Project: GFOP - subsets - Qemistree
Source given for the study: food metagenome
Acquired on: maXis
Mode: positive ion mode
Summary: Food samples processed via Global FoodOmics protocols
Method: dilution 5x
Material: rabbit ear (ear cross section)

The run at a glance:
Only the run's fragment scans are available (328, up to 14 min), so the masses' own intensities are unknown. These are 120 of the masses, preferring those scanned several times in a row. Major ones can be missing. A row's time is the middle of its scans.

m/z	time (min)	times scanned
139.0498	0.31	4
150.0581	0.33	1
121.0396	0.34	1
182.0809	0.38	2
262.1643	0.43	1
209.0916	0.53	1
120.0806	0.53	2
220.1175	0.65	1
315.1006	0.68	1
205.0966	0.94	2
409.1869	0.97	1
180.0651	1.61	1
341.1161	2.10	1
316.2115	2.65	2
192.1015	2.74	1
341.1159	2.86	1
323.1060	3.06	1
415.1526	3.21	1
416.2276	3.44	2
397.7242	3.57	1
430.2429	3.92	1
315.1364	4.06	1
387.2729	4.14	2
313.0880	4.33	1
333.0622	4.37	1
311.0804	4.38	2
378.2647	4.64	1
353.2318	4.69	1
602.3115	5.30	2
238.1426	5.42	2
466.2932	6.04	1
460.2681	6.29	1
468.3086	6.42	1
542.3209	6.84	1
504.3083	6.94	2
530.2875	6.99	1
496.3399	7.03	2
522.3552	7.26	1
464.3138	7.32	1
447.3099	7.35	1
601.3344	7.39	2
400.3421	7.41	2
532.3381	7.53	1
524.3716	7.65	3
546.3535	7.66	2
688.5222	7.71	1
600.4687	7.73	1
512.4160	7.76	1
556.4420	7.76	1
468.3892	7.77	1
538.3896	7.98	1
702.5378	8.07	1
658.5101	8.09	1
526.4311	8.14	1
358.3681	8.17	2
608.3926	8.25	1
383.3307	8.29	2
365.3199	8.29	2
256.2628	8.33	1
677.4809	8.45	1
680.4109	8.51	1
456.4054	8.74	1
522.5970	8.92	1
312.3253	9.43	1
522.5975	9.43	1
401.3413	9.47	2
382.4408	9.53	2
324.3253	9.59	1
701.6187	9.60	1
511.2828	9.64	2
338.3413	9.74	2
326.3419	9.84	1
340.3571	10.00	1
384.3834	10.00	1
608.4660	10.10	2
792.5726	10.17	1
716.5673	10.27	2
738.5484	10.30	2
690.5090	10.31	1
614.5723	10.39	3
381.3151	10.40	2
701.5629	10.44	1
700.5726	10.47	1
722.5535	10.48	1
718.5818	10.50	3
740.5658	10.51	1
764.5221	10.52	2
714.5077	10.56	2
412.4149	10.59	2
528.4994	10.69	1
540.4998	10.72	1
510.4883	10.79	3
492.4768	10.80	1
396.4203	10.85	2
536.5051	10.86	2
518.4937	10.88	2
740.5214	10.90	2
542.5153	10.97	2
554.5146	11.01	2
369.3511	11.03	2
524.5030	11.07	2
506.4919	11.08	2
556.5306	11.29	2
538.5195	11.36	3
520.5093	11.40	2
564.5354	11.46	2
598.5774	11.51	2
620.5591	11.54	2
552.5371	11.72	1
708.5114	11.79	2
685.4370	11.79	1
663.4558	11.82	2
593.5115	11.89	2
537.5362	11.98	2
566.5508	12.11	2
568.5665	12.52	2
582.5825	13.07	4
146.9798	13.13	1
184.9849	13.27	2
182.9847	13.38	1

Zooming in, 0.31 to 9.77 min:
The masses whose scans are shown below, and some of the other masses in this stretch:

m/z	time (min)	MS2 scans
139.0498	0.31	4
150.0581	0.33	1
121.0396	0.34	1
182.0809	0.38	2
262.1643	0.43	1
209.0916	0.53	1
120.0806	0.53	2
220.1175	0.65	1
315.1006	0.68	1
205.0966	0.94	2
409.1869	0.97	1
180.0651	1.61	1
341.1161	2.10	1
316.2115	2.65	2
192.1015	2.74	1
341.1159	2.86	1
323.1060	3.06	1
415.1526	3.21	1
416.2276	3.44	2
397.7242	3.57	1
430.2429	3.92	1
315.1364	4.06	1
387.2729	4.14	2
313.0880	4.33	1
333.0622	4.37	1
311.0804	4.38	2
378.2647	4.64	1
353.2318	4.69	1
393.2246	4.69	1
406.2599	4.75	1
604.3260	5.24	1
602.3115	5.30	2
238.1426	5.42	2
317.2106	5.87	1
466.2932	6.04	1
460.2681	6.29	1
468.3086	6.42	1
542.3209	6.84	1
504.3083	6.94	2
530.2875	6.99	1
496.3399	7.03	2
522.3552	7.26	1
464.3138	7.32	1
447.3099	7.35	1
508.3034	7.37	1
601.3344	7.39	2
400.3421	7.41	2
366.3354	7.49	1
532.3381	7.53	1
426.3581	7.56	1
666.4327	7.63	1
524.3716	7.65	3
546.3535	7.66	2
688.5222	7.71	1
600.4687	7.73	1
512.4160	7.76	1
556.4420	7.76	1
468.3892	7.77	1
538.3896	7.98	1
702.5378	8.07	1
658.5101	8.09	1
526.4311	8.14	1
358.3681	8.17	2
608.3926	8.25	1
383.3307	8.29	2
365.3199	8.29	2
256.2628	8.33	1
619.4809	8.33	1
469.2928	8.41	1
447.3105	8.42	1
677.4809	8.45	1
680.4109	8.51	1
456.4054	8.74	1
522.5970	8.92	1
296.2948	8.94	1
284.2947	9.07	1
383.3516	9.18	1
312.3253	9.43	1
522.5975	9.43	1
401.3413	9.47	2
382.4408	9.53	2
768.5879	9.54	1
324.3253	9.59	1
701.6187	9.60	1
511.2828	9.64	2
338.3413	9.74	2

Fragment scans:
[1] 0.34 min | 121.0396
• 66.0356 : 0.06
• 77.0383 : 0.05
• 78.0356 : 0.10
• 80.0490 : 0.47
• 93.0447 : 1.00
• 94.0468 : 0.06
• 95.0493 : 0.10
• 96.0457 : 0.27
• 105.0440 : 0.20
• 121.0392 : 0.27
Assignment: Likely formula C6H4N2O ([M+H]+, ion C6H5N2O+). (p = 0.88).
Annotated peaks:
93.0447 C5H5N2+ loss of CO
121.0392 C6H5N2O+ (precursor)

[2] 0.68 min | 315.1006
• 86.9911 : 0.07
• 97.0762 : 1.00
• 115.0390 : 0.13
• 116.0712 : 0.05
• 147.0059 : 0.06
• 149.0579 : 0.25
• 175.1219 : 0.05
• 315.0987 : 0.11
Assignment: Small ions: 116.0712 C5H10NO2+, 115.0390 C5H7O3+, 97.0762 C5H9N2+.

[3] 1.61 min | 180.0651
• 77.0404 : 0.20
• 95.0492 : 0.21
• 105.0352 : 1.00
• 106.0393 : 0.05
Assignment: Ion formula probably C9H10NO3+. This spectrum alone may not be enough to confirm it. Some main peaks are unassigned, so the spectrum may be mixed.

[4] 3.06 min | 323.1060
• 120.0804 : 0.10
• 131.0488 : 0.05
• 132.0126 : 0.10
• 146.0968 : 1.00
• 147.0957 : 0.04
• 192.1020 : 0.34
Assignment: Small ions: 146.0968 C10H12N+, 120.0804 C8H10N+.

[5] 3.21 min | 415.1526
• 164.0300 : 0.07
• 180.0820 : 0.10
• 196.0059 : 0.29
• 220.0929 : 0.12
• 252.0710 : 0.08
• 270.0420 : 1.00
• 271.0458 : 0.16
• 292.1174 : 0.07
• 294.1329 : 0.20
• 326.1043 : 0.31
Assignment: Formula candidates: C18H27N2O7S+, score 0.12.

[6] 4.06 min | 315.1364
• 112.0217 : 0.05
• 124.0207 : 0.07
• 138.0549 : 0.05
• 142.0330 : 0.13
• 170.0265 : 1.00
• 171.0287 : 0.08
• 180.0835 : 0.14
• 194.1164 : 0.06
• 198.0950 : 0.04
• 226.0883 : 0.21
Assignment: Formula candidates: C14H23N2O4S+, score 0.09.

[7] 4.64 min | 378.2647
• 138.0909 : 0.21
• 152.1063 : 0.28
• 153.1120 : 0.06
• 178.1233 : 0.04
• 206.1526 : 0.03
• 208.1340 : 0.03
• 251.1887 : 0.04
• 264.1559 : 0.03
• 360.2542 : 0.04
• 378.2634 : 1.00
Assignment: Precursor loses H2O to 360.2542. Formula candidates: C22H36NO4+, score 0.89. If C22H36NO4+: assigned ions: 360.2542 C22H34NO3+, 208.1340 C12H18NO2+, 206.1526 C13H20NO+, 178.1233 C11H16NO+, 152.1063 C9H14NO+, 138.0909 C8H12NO+.

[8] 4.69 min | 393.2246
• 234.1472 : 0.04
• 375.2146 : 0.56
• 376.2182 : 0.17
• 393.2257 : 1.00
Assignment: Likely formula C20H34O6 ([M+Na]+, ion C20H34NaO6+). (p = 0.77).
Annotated peaks:
375.2146 C20H32NaO5+ loss of H2O
393.2257 C20H34NaO6+ (precursor)
Structure candidates for C20H34O6 [M+Na]+, most likely first:
0.38 6-keto-PGF1a, CCCCCC(O)C=CC1C(O)CC(O)C1CC(=O)CCCCC(=O)O
0.09 CCCCCC(O)C=CC1OC(C(O)CC=CCCCC(=O)O)CC1O
0.04 CCCCCC(O)C=CC(O)C1CC(O)C(CC=CCCCC(=O)O)O1
0.04 CCCCCC=CCC(O)C=CC(O)C1CC(O)C(CCCC(=O)O)O1
0.45 something else

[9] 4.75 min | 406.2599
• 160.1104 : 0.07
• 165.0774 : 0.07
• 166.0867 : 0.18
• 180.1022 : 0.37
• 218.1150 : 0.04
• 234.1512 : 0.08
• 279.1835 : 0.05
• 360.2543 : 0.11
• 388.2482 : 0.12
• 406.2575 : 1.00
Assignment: Ion formula probably C23H36NO5+. (p = 0.70).
Annotated peaks:
165.0774 C9H11NO2+•
166.0867 C9H12NO2+
180.1022 C10H14NO2+
279.1835 C16H25NO3+•
360.2543 C22H34NO3+ loss of CH2O2
388.2482 C23H34NO4+ loss of H2O
406.2575 C23H36NO5+ (precursor)

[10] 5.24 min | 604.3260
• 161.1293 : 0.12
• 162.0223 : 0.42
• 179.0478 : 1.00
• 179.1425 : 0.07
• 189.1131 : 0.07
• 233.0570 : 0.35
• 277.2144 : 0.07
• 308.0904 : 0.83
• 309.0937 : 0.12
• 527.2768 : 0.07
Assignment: Ion formula probably C28H50N3O9S+. (p = 0.69). Likely class: Carboxylic acids and derivatives.
Annotated peaks:
161.1293 C7H17N2O2+
162.0223 C5H8NO3S+
179.1425 C12H19O+
189.1131 C9H17O4+
527.2768 C26H43N2O7S+ loss of C2H7NO2

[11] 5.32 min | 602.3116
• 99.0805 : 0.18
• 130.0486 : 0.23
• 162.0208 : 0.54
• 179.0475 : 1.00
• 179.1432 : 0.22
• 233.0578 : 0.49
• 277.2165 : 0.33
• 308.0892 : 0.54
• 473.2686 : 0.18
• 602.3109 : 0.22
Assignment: Likely formula C28H47N3O9S ([M+H]+, ion C28H48N3O9S+). (p = 0.89). Likely class: Carboxylic acids and derivatives.
Annotated peaks:
99.0805 C6H11O+
130.0486 C5H8NO3+
179.1432 C12H19O+
277.2165 C18H29O2+
473.2686 C23H41N2O6S+
602.3109 C28H48N3O9S+ (precursor)
Structure candidates for C28H47N3O9S [M+H]+, most likely first:
0.19 CCCCCC(=O)CC(C=CCCCCCCCC(=O)O)SCC(NC(=O)CCC(N)C(=O)O)C(=O)NCC(=O)O (in silico)
0.81 something else

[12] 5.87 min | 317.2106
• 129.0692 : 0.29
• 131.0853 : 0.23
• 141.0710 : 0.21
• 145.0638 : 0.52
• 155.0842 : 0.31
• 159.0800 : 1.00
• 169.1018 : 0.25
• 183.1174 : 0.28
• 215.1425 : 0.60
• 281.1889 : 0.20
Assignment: [M+H]+ of C20H28O3; best candidate, uncertain: 15-deoxy-PGJ2, CCCCCC=CC=C1C(=O)C=CC1CC=CCCCC(=O)O. (p = 0.64).
Annotated peaks:
129.0692 C10H9+
131.0853 C10H11+
145.0638 C10H9O+
159.0800 C11H11O+
169.1018 C13H13+
183.1174 C14H15+
215.1425 C15H19O+
281.1889 C20H25O+ loss of 2 H2O
Structure candidates, most likely first:
0.64 15-deoxy-PGJ2, CCCCCC=CC=C1C(=O)C=CC1CC=CCCCC(=O)O as [M+H]+
0.20 15-deoxy-Delta(12,14)-prostaglandin A2, CCCCCC=CC=C1C=CC(=O)C1CC=CCCCC(=O)O as [M+H]+
0.09 delta-12-PGJ2 (LMFA03010020), CCCCCC(O)CC=C1C(=O)C=CC1CC=CCCCC(=O)O as [M+H-H2O]+
0.07 something else

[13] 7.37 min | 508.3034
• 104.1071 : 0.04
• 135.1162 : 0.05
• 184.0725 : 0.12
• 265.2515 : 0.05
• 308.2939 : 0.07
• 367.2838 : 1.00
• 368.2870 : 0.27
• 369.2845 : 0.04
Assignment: Composition C24H47NO8P+; not identified further. (p = 1.00). Likely class: Glycerophospholipids.
Annotated peaks:
104.1071 C5H14NO+
135.1162 C10H15+
184.0725 C5H15NO4P+
265.2515 C18H33O+
308.2939 C20H38NO+
367.2838 C22H39O4+

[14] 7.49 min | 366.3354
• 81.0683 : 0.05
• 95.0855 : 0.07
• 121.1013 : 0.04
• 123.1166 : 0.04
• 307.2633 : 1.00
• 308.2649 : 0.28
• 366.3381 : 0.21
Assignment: Likely formula C23H44NO2 ([M]+, ion C23H44NO2+). (p = 0.91).
Annotated peaks:
95.0855 C7H11+
121.1013 C9H13+
123.1166 C9H15+
307.2633 C20H35O2+ loss of C3H9N
366.3381 C23H44NO2+ (precursor)

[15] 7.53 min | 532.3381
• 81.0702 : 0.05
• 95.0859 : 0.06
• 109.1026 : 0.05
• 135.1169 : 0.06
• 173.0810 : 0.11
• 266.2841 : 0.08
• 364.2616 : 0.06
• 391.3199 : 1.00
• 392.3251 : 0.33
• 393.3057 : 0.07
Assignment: Level 3: LPE 22:3 | C27H50NO7P | [M+H]+. The chain is known only by its carbons and double bonds.
Annotated peaks:
81.0702 C6H9+
95.0859 C7H11+
135.1169 C10H15+
173.0810 C8H13O4+
266.2841 C18H36N+
391.3199 C25H43O3+

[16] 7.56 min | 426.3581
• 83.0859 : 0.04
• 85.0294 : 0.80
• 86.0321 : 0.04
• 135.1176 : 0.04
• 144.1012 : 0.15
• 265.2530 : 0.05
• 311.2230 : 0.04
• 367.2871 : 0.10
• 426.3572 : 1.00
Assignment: CAR 18:1, C25H47NO4, [M+H]+ (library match). Class: acylcarnitine.
Annotated peaks:
85.0294 C4H5O2+
135.1176 C10H15+
144.1012 C7H14NO2+
265.2530 C18H33O+
311.2230 C18H31O4+
426.3572 C25H48NO4+ (precursor)

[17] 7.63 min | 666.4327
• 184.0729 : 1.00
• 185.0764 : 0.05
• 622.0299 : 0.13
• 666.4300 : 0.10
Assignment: Probably PC 25:1;O2, C33H64NO10P, as [M+H]+. (p = 0.82).
Annotated peaks:
184.0729 C5H15NO4P+
666.4300 C33H65NO10P+ (precursor)

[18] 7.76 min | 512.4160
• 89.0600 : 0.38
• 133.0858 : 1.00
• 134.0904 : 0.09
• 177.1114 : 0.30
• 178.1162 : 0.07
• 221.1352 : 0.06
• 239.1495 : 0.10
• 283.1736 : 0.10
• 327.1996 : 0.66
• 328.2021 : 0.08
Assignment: Likely formula C26H54O8 ([M+NH4]+, ion C26H58NO8+). (p = 0.94). Likely class: Organooxygen compounds.
Annotated peaks:
89.0600 C4H9O2+
133.0858 C6H13O3+
177.1114 C8H17O4+
239.1495 C10H23O6+
283.1736 C12H27O7+
327.1996 C14H31O8+
Structure candidates for C26H54O8 [M+NH4]+, most likely first:
0.38 Dodecylheptaglycol, CCCCCCCCCCCCOCCOCCOCCOCCOCCOCCOCCO
0.04 CCCCCCCCCCC(C)OCCOCCOCCOCCOCCOCCOCCO (in silico)
0.04 CCCCCCCC(CCCC)OCCOCCOCCOCCOCCOCCOCCO
0.54 something else

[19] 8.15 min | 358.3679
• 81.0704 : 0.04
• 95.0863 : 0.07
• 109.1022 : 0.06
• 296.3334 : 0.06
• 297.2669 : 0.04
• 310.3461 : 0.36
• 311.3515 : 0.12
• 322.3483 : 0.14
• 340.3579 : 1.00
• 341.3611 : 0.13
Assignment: Likely formula C22H47NO2 ([M+H]+, ion C22H48NO2+). (p = 0.98).
Annotated peaks:
81.0704 C6H9+
95.0863 C7H11+
310.3461 C21H44N+ loss of CH4O2
322.3483 C22H44N+ loss of 2 H2O
340.3579 C22H46NO+ loss of H2O

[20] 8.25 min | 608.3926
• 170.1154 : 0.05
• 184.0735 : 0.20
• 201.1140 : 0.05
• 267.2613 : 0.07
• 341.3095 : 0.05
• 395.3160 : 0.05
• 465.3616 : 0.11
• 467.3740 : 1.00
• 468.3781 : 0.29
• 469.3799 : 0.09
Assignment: Ion formula probably C30H59NO9P+. This spectrum alone may not be enough to confirm it. (p = 0.57).
Annotated peaks:
184.0735 C5H15NO4P+
395.3160 C24H43O4+
467.3740 C28H51O5+

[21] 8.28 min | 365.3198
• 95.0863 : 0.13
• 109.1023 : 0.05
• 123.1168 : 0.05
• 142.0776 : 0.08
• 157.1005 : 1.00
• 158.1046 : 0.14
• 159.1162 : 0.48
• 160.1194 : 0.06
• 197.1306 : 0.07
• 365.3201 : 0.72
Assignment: Ion formula probably C27H41+. (p = 0.82).
Annotated peaks:
95.0863 C7H11+
123.1168 C9H15+
157.1005 C12H13+
159.1162 C12H15+
365.3201 C27H41+ (precursor)

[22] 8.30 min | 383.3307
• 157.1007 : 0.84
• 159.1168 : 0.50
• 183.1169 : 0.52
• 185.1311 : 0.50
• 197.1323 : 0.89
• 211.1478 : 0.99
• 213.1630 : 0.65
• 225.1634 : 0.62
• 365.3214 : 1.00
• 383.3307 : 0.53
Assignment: Composition C27H43O+; not identified further. (p = 1.00). Likely class: Steroids and steroid derivatives.
Annotated peaks:
157.1007 C12H13+
159.1168 C12H15+
183.1169 C14H15+
185.1311 C14H17+
197.1323 C15H17+
211.1478 C16H19+
213.1630 C16H21+
225.1634 C17H21+
365.3214 C27H41+ loss of H2O
383.3307 C27H43O+ (precursor)
Structure candidates, most likely first:
0.08 CC(C)CCCC(C)C1CC=C2C3=C(CCC21C)C1(C)CCC(O)CC1=CC3 as [M+H]+
0.06 CC(C)CCCC(C)C1CCC2C3C(O)C=C4CC(O)CCC4(C)C3CC(O)C12C as [M+H-2H2O]+
0.86 something else

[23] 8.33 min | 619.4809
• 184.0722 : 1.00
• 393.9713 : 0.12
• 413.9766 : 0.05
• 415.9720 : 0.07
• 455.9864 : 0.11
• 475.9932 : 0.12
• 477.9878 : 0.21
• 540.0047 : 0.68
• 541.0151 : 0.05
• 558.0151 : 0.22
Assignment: Fragments are those of a sphingomyelin. Mass fits SM 28:1;O2, C33H67N2O6P, as [M+H]+. Sum composition; the individual chains are not resolved.
Annotated peaks:
184.0722 C5H15NO4P+

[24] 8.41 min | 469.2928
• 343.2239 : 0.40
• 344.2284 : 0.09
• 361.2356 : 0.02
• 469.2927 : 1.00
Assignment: Ion formula probably C27H42NaO5+. (p = 0.66).
Annotated peaks:
343.2239 C20H32NaO3+
469.2927 C27H42NaO5+ (precursor)
Structure candidates for C27H42O5 [M+Na]+, most likely first:
0.10 CC(C)CCCC(C)C1CCC2C(=CC(=O)OC3(C)CCC(O)CC3=O)C(=O)CCC21C
0.04 trihydroxy-24-oxocalciol, C=C1C(=CC=C2CCCC3(C)C2CCC3C(C)CC(O)C(=O)C(C)(C)O)CC(O)CC1O
0.86 something else

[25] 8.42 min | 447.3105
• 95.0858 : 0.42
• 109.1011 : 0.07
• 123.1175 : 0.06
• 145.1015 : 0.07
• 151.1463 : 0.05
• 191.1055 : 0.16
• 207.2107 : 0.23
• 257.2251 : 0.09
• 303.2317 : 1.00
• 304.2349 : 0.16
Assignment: Composition C27H43O5+; not identified further. (p = 0.96).
Annotated peaks:
95.0858 C7H11+
109.1011 C8H13+
123.1175 C9H15+
145.1015 C11H13+
191.1055 C12H15O2+
207.2107 C15H27+
257.2251 C19H29+
303.2317 C20H31O2+
Structure candidates for C27H42O5 [M+H]+, most likely first:
0.18 CC(C)CCCC(C)C1CCC2C(=CC(=O)OC3(C)CCC(O)CC3=O)C(=O)CCC21C
0.82 something else

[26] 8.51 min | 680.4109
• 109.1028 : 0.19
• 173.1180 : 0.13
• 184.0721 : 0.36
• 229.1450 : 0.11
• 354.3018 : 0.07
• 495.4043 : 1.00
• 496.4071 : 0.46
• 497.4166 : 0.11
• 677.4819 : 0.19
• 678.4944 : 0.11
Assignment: Tentatively the lipid PS 27:1;O (C33H62NO11P, [M+H]+). (p = 0.64).
Annotated peaks:
173.1180 C9H17O3+
184.0721 C5H15NO4P+
229.1450 C15H19NO+•
354.3018 C21H40NO3+
495.4043 C30H55O5+
497.4166 C30H57O5+

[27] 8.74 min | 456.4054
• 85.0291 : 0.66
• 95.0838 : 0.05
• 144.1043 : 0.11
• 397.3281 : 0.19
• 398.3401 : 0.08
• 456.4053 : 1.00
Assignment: Composition C27H54NO4+; not identified further. (p = 1.00). Likely class: Fatty Acyls.
Annotated peaks:
85.0291 C4H5O2+
397.3281 C24H45O4+ loss of C3H9N
456.4053 C27H54NO4+ (precursor)

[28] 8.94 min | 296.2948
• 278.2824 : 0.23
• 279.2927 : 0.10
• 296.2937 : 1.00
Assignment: Composition C19H38NO+; not identified further. (p = 1.00).
Annotated peaks:
278.2824 C19H36N+ loss of H2O
296.2937 C19H38NO+ (precursor)

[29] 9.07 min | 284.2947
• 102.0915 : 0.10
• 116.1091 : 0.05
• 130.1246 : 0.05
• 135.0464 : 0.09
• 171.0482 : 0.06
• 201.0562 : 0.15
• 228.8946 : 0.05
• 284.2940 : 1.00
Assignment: Likely formula C18H37NO ([M+H]+, ion C18H38NO+).

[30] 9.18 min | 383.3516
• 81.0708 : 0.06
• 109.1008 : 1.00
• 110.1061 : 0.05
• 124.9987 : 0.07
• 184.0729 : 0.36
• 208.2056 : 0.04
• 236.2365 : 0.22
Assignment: Small ions: 109.1008 C8H13+, 81.0708 C6H9+.

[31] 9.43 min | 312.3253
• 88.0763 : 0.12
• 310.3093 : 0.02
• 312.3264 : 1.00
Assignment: Likely formula C20H41NO ([M+H]+, ion C20H42NO+). (p = 0.88).
Annotated peaks:
88.0763 C4H10NO+
312.3264 C20H42NO+ (precursor)
Structure candidates for C20H41NO [M+H]+, most likely first:
0.20 4-hexadecylmorpholine, CCCCCCCCCCCCCCCCN1CCOCC1
0.80 something else

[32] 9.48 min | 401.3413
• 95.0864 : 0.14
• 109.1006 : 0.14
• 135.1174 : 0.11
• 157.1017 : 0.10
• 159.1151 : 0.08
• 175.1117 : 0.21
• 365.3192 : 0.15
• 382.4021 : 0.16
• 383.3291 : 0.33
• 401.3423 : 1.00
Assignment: Composition C27H45O2+; not identified further. (p = 1.00). Likely class: Steroids and steroid derivatives.
Annotated peaks:
95.0864 C7H11+
109.1006 C8H13+
135.1174 C10H15+
157.1017 C12H13+
175.1117 C12H15O+
365.3192 C27H41+ loss of 2 H2O
383.3291 C27H43O+ loss of H2O
401.3423 C27H45O2+ (precursor)
Structure candidates for C27H44O2 [M+H]+, most likely first:
0.22 alfacalcidol, C=C1C(=CC=C2CCCC3(C)C2CCC3C(C)CCCC(C)C)CC(O)CC1O
0.08 7-Oxocholesterol, CC(C)CCCC(C)C1CCC2C3C(=O)C=C4CC(O)CCC4(C)C3CCC12C
0.04 Calcidiol, C=C1CCC(O)CC1=CC=C1CCCC2(C)C1CCC2C(C)CCCC(C)(C)O
0.66 something else

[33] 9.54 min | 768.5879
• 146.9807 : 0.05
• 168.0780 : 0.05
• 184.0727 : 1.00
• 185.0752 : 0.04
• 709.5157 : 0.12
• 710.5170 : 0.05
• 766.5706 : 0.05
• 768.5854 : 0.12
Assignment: Ion formula probably C44H83NO7P+. (p = 0.67). Likely class: Glycerophospholipids. Another ion of the same compound would help confirm this.
Annotated peaks:
168.0780 C5H15NO3P+
184.0727 C5H15NO4P+
709.5157 C41H74O7P+ loss of C3H9N
768.5854 C44H83NO7P+ (precursor)

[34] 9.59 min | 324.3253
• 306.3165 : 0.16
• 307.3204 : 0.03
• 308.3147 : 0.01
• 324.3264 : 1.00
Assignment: Likely formula C21H41NO ([M+H]+, ion C21H42NO+). (p = 0.76).
Annotated peaks:
306.3165 C21H40N+ loss of H2O
324.3264 C21H42NO+ (precursor)

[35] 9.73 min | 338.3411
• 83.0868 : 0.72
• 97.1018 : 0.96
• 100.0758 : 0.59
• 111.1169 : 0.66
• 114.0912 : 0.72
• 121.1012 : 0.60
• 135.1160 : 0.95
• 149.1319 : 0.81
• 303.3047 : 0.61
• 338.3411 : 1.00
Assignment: Likely formula C22H43NO ([M+H]+, ion C22H44NO+). (p = 0.96). Likely class: Fatty Acyls.
Annotated peaks:
97.1018 C7H13+
100.0758 C5H10NO+
111.1169 C8H15+
114.0912 C6H12NO+
121.1012 C9H13+
135.1160 C10H15+
149.1319 C11H17+
303.3047 C22H39+ loss of H2O + NH3
338.3411 C22H44NO+ (precursor)

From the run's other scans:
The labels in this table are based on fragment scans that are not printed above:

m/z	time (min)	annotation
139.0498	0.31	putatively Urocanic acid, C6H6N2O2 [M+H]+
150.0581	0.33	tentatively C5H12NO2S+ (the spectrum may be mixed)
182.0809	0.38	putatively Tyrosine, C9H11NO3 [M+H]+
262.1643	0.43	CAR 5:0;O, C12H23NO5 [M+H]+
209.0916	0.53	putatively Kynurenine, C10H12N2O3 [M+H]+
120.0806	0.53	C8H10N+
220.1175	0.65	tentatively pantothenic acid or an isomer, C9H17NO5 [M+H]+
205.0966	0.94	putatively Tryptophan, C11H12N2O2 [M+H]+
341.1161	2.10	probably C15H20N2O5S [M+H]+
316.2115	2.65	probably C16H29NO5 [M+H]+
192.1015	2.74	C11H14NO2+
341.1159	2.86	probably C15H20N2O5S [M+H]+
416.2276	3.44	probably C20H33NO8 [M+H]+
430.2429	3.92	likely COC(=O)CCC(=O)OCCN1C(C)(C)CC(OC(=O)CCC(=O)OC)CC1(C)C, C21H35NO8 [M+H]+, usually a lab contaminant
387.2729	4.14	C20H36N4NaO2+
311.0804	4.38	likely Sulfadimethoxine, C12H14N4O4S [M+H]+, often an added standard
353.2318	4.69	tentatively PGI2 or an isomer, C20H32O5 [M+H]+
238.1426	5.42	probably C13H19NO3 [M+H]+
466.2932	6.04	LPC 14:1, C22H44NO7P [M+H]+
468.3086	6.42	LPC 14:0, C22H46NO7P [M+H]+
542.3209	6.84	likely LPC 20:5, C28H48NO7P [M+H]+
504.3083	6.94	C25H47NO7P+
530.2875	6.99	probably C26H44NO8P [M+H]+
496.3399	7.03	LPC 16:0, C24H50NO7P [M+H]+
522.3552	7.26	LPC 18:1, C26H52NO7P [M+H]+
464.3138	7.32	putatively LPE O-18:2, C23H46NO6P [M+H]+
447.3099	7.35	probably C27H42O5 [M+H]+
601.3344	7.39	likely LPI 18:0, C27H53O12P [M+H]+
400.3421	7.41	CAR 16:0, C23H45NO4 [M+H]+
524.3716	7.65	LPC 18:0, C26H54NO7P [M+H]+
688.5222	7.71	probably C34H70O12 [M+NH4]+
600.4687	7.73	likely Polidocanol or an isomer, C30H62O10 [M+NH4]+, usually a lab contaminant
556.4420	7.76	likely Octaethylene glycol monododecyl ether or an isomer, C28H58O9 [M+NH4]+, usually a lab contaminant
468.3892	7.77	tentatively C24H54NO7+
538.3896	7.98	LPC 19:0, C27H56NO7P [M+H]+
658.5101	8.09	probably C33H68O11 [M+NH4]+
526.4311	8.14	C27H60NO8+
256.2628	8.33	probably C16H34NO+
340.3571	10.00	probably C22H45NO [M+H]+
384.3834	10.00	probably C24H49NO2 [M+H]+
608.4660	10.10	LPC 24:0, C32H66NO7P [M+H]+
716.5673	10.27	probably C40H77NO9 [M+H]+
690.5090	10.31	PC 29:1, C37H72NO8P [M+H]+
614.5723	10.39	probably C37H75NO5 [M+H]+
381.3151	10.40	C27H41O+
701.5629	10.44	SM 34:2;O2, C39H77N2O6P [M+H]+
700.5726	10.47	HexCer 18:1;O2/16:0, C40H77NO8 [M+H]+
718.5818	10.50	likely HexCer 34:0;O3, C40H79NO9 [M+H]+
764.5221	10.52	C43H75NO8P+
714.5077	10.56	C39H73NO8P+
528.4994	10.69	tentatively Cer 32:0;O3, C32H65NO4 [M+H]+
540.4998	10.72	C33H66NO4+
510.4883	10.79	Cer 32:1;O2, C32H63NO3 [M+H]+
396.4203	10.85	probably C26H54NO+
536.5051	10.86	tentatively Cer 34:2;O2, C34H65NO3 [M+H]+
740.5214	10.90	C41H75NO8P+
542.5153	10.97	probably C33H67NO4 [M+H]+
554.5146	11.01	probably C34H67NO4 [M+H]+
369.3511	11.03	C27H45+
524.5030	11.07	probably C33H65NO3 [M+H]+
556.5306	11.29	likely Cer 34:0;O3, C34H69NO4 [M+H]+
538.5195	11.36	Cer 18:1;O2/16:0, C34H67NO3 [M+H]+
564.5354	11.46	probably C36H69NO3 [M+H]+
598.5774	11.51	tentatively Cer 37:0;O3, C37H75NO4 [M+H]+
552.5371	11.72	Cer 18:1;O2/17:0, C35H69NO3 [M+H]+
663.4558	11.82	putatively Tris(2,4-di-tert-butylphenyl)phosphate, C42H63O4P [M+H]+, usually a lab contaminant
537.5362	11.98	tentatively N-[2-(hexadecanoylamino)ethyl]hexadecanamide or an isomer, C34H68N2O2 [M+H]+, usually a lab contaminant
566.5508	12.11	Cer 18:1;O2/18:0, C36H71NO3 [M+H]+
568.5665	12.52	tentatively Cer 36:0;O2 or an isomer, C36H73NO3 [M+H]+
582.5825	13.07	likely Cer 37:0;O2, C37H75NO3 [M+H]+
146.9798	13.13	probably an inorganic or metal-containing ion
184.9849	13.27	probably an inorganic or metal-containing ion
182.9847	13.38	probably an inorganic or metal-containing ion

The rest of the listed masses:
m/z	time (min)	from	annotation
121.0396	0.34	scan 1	probably C6H4N2O [M+H]+
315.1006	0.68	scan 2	no label
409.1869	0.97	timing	probably [2M+H]+ of the molecule that gives 205.0966 (putatively Tryptophan)
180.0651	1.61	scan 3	tentatively C9H10NO3+ (the spectrum may be mixed)
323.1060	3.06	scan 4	no label
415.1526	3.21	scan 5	no label
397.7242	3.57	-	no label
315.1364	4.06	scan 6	no label
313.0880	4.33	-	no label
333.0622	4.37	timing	probably [M+Na]+ of the molecule that gives 311.0804 (likely Sulfadimethoxine), often an added standard
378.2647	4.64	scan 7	no label
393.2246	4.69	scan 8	probably C20H34O6 [M+Na]+
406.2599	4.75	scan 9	tentatively C23H36NO5+
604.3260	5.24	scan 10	tentatively C28H50N3O9S+
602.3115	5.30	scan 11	probably C28H47N3O9S [M+H]+
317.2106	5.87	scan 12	tentatively 15-deoxy-PGJ2, C20H28O3 [M+H]+
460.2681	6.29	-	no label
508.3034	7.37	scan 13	C24H47NO8P+
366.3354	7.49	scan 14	probably C23H44NO2 [M]+
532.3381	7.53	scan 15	LPE 22:3, C27H50NO7P [M+H]+
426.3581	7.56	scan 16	putatively CAR 18:1, C25H47NO4 [M+H]+
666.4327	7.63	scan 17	likely PC 25:1;O2, C33H64NO10P [M+H]+
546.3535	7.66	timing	probably [M+Na]+ of the molecule that gives 524.3716 (LPC 18:0)
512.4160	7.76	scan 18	probably C26H54O8 [M+NH4]+
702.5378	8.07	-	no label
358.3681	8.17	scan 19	probably C22H47NO2 [M+H]+
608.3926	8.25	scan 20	tentatively C30H59NO9P+
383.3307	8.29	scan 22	C27H43O+
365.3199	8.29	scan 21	tentatively C27H41+
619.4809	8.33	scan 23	SM 28:1;O2, C33H67N2O6P [M+H]+
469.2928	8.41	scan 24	tentatively C27H42NaO5+
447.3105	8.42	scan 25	C27H43O5+
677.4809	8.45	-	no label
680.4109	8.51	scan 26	tentatively PS 27:1;O, C33H62NO11P [M+H]+
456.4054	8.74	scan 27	C27H54NO4+
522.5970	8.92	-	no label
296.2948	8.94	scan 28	C19H38NO+
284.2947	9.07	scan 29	probably C18H37NO [M+H]+
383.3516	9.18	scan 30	no label
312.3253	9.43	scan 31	probably C20H41NO [M+H]+
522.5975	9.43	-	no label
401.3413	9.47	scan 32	C27H45O2+
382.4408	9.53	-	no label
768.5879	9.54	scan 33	tentatively C44H83NO7P+
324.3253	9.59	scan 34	probably C21H41NO [M+H]+
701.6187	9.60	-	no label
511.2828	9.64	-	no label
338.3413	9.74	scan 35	probably C22H43NO [M+H]+
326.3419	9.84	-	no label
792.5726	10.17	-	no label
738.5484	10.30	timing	probably [M+Na]+ of the molecule that gives 716.5673 (C40H77NO9)
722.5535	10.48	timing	probably [M+Na]+ of the molecule that gives 700.5726 (HexCer 18:1;O2/16:0)
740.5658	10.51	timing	probably [M+Na]+ of the molecule that gives 718.5818 (likely HexCer 34:0;O3)
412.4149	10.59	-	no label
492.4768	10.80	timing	probably [M+H-H2O]+ of the molecule that gives 510.4883 (Cer 32:1;O2)
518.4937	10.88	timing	probably [M+H-H2O]+ of the molecule that gives 536.5051 (tentatively Cer 34:2;O2)
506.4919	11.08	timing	probably [M+H-H2O]+ of the molecule that gives 524.5030 (C33H65NO3)
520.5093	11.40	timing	probably [M+H-H2O]+ of the molecule that gives 538.5195 (Cer 18:1;O2/16:0)
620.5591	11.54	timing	probably [M+Na]+ of the molecule that gives 598.5774 (tentatively Cer 37:0;O3)
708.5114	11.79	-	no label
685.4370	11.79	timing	probably [M+Na]+ of the molecule that gives 663.4558 (putatively Tris(2,4-di-tert-butylphenyl)phosphate), usually a lab contaminant
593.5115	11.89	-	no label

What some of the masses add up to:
- At 0.94 min, 2 masses probably come from one molecule, putatively Tryptophan (C11H12N2O2): 205.0966 [M+H]+ and 409.1869 [2M+H]+.
- At 4.38 min, 2 masses probably come from one molecule, likely Sulfadimethoxine (C12H14N4O4S), often an added standard: 311.0804 [M+H]+ and 333.0622 [M+Na]+.
- At 7.65 min, 2 masses probably come from one molecule, LPC 18:0 (C26H54NO7P): 524.3716 [M+H]+ and 546.3535 [M+Na]+.
- At 10.27 min, 2 masses probably come from one molecule, C40H77NO9: 716.5673 [M+H]+ and 738.5484 [M+Na]+.
- At 10.47 min, 2 masses probably come from one molecule, HexCer 18:1;O2/16:0 (C40H77NO8): 700.5726 [M+H]+ and 722.5535 [M+Na]+.
- At 10.50 min, 2 masses probably come from one molecule, likely HexCer 34:0;O3 (C40H79NO9): 718.5818 [M+H]+ and 740.5658 [M+Na]+.
- At 10.79 min, 2 masses probably come from one molecule, Cer 32:1;O2 (C32H63NO3): 510.4883 [M+H]+ and 492.4768 [M+H-H2O]+.
- At 10.86 min, 2 masses probably come from one molecule, tentatively Cer 34:2;O2 (C34H65NO3): 536.5051 [M+H]+ and 518.4937 [M+H-H2O]+.
- At 11.07 min, 2 masses probably come from one molecule, C33H65NO3: 524.5030 [M+H]+ and 506.4919 [M+H-H2O]+.
- At 11.36 min, 2 masses probably come from one molecule, Cer 18:1;O2/16:0 (C34H67NO3): 538.5195 [M+H]+ and 520.5093 [M+H-H2O]+.
- At 11.51 min, 2 masses probably come from one molecule, tentatively Cer 37:0;O3 (C37H75NO4): 598.5774 [M+H]+ and 620.5591 [M+Na]+.
- At 11.82 min, 2 masses probably come from one molecule, putatively Tris(2,4-di-tert-butylphenyl)phosphate (C42H63O4P), usually a lab contaminant: 663.4558 [M+H]+ and 685.4370 [M+Na]+.